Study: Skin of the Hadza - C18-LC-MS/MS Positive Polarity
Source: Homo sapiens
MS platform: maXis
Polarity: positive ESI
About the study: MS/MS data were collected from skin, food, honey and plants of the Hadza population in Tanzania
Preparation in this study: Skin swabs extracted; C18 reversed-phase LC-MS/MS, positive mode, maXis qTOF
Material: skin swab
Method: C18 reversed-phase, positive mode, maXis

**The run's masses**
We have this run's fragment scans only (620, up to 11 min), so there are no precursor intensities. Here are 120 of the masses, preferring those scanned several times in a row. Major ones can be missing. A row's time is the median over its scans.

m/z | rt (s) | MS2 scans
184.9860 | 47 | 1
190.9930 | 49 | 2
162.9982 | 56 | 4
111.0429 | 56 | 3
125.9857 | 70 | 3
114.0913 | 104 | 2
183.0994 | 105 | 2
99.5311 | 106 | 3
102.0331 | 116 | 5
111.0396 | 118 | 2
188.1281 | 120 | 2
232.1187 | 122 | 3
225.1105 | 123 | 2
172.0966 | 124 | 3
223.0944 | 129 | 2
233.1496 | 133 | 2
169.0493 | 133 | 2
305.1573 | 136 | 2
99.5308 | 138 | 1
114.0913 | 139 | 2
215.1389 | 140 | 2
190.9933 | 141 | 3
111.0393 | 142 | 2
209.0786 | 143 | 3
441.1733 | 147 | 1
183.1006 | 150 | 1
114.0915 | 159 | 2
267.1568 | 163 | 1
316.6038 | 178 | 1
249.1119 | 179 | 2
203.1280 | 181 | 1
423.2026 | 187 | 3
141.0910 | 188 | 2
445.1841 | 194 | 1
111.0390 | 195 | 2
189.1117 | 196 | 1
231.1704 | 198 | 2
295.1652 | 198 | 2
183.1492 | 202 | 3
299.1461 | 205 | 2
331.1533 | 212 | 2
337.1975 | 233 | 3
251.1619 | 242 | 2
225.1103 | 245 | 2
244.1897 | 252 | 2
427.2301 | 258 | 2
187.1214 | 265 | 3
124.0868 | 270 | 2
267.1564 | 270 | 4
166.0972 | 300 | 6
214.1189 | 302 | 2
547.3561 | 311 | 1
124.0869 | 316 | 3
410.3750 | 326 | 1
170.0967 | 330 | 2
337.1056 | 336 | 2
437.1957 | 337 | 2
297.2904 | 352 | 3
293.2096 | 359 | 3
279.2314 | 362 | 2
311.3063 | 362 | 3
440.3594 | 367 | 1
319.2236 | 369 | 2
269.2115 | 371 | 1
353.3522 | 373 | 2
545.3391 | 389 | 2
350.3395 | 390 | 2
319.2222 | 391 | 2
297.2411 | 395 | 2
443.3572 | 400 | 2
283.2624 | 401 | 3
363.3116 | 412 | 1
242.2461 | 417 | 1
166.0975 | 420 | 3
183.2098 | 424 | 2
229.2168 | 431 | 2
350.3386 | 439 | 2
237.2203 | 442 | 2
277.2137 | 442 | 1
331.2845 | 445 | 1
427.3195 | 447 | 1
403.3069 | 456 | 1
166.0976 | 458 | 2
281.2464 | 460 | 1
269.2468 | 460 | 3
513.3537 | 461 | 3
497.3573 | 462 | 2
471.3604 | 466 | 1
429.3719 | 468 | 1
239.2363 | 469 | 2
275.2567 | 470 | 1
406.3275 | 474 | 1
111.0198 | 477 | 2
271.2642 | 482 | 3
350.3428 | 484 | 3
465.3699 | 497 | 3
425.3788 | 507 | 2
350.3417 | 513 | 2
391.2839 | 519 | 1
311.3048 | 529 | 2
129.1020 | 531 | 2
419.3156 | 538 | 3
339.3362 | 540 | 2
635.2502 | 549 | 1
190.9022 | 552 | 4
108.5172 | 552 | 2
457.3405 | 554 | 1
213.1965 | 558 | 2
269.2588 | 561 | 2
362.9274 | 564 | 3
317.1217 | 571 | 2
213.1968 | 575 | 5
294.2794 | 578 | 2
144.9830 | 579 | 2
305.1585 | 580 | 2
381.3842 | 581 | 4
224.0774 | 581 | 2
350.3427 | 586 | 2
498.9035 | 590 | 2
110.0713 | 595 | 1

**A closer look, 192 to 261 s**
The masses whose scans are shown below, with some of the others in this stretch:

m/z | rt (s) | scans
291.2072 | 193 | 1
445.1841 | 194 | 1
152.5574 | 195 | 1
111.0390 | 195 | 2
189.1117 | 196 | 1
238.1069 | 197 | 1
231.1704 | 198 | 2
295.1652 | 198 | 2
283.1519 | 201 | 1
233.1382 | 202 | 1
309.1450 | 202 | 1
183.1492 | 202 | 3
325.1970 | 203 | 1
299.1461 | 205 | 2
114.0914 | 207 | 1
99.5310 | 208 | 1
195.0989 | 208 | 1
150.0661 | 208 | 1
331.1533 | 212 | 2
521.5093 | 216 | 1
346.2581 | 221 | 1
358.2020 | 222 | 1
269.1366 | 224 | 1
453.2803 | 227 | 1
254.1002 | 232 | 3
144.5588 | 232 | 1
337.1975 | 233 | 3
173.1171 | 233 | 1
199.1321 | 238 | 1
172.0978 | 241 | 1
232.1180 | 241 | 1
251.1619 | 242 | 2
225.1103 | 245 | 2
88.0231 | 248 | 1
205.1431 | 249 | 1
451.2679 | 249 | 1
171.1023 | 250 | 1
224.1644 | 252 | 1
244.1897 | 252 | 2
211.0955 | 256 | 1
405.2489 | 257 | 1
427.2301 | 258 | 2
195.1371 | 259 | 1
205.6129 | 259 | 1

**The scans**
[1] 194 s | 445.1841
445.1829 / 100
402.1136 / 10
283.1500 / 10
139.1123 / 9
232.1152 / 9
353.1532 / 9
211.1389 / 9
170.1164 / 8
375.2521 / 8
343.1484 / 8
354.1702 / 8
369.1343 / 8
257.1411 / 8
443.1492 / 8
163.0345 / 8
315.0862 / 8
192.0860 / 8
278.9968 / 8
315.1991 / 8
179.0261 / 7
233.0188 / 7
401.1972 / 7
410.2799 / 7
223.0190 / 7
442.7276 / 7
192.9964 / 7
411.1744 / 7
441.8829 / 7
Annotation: Best ion formula, uncertain: C22H30NaO8+. Another ion of the same compound would help confirm this.

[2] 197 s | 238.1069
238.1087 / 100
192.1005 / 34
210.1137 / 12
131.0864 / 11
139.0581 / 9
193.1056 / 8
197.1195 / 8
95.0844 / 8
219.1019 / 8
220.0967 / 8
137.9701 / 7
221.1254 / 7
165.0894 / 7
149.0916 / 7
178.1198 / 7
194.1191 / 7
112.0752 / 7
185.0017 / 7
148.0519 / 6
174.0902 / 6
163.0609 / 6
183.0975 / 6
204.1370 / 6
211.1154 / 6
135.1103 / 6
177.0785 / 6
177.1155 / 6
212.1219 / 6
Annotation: Best ion formula, uncertain: C12H16NO4+.

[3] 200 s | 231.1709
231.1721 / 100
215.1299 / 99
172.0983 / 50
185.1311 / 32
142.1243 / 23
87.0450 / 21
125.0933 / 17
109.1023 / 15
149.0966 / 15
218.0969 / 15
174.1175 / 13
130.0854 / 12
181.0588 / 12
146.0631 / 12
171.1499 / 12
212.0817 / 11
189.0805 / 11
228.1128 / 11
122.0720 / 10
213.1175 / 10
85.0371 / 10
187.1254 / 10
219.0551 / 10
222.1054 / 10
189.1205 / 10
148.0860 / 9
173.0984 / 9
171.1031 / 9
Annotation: Best ion formula, uncertain: C11H23N2O3+. The call may need more than this one scan.

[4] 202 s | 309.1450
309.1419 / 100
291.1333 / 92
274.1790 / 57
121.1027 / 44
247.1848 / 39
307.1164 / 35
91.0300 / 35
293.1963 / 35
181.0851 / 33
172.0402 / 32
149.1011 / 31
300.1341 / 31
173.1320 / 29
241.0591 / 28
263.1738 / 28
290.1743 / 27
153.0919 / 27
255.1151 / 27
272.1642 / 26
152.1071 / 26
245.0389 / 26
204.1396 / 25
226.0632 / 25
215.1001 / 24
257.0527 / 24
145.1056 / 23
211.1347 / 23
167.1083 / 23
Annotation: Precursor loses H2O to 291.1333. Low-mass fragments fit 121.1027 C9H13+.

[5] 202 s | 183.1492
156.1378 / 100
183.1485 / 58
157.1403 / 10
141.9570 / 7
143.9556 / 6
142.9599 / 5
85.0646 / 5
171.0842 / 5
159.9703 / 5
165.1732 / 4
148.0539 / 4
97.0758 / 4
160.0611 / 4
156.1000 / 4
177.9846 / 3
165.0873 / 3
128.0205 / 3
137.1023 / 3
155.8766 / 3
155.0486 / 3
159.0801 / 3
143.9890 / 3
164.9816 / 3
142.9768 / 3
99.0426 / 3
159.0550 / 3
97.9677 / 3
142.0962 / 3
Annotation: Ion C10H19N2O+, likely [M+H]+ of C10H18N2O; structure open. A better scan would help confirm this.
Fragment ions: 183.1485: C10H19N2O+ precursor; 156.1378: C9H18NO+ (loss of HCN); 85.0646: C5H9O+ (loss of C5H10N2)

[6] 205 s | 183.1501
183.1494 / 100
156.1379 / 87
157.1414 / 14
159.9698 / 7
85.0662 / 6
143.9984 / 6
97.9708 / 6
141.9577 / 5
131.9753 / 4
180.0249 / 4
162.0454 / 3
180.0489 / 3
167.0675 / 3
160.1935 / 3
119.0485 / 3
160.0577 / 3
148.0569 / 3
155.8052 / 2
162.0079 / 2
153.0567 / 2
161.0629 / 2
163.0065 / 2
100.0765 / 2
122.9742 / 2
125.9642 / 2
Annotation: Ion C10H19N2O+, likely [M+H]+ of C10H18N2O; structure open. A better scan would help confirm this.
Fragment ions: 183.1494: C10H19N2O+ precursor; 156.1379: C9H18NO+ (loss of HCN); 85.0662: C5H9O+ (loss of C5H10N2)

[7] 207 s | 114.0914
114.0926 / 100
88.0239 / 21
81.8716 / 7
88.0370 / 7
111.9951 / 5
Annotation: Best ion formula, uncertain: C6H12NO+.

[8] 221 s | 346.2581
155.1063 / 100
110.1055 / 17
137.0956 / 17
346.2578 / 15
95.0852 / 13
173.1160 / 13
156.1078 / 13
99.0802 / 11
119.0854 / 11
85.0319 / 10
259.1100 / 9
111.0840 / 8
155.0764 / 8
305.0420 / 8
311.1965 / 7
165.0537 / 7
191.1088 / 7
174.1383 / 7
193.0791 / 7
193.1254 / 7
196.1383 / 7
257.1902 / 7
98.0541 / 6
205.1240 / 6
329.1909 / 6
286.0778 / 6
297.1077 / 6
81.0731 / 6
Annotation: Tentative formulas, best first: C18H36NO5+ 0.23.

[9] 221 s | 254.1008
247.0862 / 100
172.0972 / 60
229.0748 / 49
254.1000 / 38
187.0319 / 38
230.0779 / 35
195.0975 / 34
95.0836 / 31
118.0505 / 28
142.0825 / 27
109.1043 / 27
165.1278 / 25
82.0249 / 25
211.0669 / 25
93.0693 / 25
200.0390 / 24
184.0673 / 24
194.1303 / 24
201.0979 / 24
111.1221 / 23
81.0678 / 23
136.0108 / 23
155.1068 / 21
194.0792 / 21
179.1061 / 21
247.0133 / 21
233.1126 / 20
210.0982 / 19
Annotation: Best ion formula, uncertain: C10H17NNaO5+. Another ion of the same compound would help confirm this. Much of the strong signal is not assigned to this ion.

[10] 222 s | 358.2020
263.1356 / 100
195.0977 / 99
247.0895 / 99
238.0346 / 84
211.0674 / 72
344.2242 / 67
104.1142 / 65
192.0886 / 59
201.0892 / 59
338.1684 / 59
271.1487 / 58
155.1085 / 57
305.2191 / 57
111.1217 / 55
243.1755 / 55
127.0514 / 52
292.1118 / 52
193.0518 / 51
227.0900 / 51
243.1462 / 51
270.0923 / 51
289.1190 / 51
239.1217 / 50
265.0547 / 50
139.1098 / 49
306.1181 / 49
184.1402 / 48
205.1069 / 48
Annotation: Best ion formula, uncertain: C21H28NO4+. Much of the strong signal is not assigned to this ion.

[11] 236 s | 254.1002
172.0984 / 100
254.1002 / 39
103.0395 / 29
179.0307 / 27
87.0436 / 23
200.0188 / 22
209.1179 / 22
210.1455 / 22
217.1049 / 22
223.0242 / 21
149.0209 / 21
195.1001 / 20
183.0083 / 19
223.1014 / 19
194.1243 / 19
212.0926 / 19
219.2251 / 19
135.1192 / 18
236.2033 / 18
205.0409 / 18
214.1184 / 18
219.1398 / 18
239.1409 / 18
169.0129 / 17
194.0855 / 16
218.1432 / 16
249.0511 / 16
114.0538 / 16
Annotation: Best ion formula, uncertain: C10H17NNaO5+. Another ion of the same compound would help confirm this. Much of the strong signal is not assigned to this ion.

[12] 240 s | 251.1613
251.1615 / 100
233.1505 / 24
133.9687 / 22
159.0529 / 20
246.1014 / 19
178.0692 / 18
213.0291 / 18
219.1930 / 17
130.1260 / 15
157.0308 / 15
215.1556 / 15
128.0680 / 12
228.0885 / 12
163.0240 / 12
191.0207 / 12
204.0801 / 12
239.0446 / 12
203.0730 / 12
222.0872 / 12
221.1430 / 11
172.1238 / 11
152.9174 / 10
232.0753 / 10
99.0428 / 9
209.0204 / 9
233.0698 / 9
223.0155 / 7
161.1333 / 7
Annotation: Precursor loses H2O to 233.1505.

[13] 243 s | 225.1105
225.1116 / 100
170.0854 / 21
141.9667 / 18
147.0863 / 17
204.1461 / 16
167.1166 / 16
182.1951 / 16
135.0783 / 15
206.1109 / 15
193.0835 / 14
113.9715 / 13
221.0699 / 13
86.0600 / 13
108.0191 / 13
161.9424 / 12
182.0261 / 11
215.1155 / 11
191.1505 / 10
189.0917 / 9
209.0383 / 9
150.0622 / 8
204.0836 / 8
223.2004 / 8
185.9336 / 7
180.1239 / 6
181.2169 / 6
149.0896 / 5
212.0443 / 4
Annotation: Precursor loses CH4O to 193.0835. Low-mass fragments fit 86.0600 C4H8NO+.

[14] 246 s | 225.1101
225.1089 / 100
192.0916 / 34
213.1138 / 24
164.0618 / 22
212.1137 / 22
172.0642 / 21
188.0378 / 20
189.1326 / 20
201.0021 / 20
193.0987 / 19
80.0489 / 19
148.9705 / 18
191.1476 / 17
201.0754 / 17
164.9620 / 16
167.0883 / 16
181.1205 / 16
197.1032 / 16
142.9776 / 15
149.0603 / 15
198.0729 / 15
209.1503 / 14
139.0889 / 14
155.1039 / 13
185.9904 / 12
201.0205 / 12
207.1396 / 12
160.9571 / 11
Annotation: Precursor loses HCl to 189.1326, CO2 to 181.1205.

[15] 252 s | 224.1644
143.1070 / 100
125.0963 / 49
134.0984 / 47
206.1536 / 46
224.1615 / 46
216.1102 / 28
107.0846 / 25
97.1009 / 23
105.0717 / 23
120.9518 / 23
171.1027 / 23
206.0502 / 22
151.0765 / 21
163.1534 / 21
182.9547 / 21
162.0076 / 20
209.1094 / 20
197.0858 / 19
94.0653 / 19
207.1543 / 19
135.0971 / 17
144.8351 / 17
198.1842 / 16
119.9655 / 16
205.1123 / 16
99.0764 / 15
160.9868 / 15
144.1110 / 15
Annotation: Best ion formula, uncertain: C13H22NO2+. Much of the strong signal is not assigned to this ion.

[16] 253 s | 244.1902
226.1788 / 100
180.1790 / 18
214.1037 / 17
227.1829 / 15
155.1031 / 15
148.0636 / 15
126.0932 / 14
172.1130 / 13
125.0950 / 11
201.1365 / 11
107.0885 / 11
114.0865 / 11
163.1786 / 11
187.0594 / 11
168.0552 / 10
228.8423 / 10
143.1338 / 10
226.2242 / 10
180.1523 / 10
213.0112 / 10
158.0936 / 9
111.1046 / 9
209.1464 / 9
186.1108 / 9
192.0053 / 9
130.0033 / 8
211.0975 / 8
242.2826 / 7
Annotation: Best ion formula, uncertain: C13H26NO3+.

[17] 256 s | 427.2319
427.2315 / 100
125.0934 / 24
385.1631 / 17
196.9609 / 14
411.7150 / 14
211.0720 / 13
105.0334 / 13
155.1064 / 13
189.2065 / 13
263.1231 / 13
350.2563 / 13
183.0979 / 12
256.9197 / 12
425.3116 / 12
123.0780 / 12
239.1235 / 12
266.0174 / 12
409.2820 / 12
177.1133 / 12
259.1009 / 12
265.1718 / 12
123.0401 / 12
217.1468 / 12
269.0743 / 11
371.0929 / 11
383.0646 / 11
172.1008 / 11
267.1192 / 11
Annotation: Best ion formula, uncertain: C20H36NaO8+. Another ion of the same compound would help confirm this.

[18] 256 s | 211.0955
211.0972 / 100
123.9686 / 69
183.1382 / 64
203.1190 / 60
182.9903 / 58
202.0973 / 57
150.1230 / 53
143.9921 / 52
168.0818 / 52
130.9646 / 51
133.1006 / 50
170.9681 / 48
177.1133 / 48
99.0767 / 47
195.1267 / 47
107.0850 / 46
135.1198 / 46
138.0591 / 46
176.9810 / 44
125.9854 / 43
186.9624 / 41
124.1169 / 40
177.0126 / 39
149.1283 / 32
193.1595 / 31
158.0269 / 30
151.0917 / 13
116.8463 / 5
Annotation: Low-mass fragments fit 150.1230 C5H16N3O2+.

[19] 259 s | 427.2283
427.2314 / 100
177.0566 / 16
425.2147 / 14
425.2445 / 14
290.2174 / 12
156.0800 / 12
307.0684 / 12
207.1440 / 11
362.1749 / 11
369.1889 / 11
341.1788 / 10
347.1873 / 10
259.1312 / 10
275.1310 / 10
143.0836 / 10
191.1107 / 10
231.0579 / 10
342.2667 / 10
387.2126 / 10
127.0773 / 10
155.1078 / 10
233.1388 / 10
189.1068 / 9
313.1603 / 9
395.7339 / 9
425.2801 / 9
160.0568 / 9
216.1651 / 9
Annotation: Best ion formula, uncertain: C20H36NaO8+. Another ion of the same compound would help confirm this.

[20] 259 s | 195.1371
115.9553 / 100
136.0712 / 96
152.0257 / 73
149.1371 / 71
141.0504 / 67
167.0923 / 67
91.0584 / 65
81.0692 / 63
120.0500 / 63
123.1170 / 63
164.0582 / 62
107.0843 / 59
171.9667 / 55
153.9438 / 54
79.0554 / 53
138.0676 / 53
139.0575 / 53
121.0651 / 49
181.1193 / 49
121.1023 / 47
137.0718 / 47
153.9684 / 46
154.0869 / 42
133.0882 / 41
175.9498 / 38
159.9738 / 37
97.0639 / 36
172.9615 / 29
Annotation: Best ion formula, uncertain: C12H19O2+. The call may need more than this one scan. Much of the strong signal is not assigned to this ion.

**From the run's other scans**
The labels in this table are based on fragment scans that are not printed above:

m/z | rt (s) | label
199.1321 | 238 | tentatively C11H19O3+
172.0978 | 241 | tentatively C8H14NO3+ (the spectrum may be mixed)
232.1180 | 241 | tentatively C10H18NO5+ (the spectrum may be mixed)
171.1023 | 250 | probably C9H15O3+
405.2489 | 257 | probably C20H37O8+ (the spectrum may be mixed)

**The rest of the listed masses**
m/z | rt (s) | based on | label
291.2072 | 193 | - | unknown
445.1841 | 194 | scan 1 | tentatively C22H30NaO8+
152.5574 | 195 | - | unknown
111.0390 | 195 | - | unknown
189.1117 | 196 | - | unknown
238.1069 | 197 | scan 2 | tentatively C12H16NO4+
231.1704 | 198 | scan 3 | tentatively C11H23N2O3+
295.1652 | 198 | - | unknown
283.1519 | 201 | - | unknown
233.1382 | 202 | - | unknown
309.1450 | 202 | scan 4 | unknown
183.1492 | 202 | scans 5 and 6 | probably C10H18N2O [M+H]+
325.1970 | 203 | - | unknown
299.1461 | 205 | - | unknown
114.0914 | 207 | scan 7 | tentatively C6H12NO+
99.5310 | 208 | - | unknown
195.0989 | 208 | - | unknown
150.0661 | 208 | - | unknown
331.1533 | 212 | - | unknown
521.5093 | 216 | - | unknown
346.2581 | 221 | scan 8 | unknown
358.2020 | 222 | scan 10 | tentatively C21H28NO4+ (the spectrum may be mixed)
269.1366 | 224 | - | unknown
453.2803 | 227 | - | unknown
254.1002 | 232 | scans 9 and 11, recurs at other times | tentatively C10H17NNaO5+ (the spectrum may be mixed) (perhaps background, or a peak's tail)
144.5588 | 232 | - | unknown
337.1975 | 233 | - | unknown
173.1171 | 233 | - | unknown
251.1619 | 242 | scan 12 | unknown
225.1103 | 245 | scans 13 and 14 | unknown
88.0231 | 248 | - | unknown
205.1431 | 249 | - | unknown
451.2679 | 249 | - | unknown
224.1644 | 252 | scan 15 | tentatively C13H22NO2+ (the spectrum may be mixed)
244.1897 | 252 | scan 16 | tentatively C13H26NO3+
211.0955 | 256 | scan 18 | unknown
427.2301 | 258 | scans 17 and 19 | tentatively C20H36NaO8+
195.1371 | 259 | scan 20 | tentatively C12H19O2+ (the spectrum may be mixed)
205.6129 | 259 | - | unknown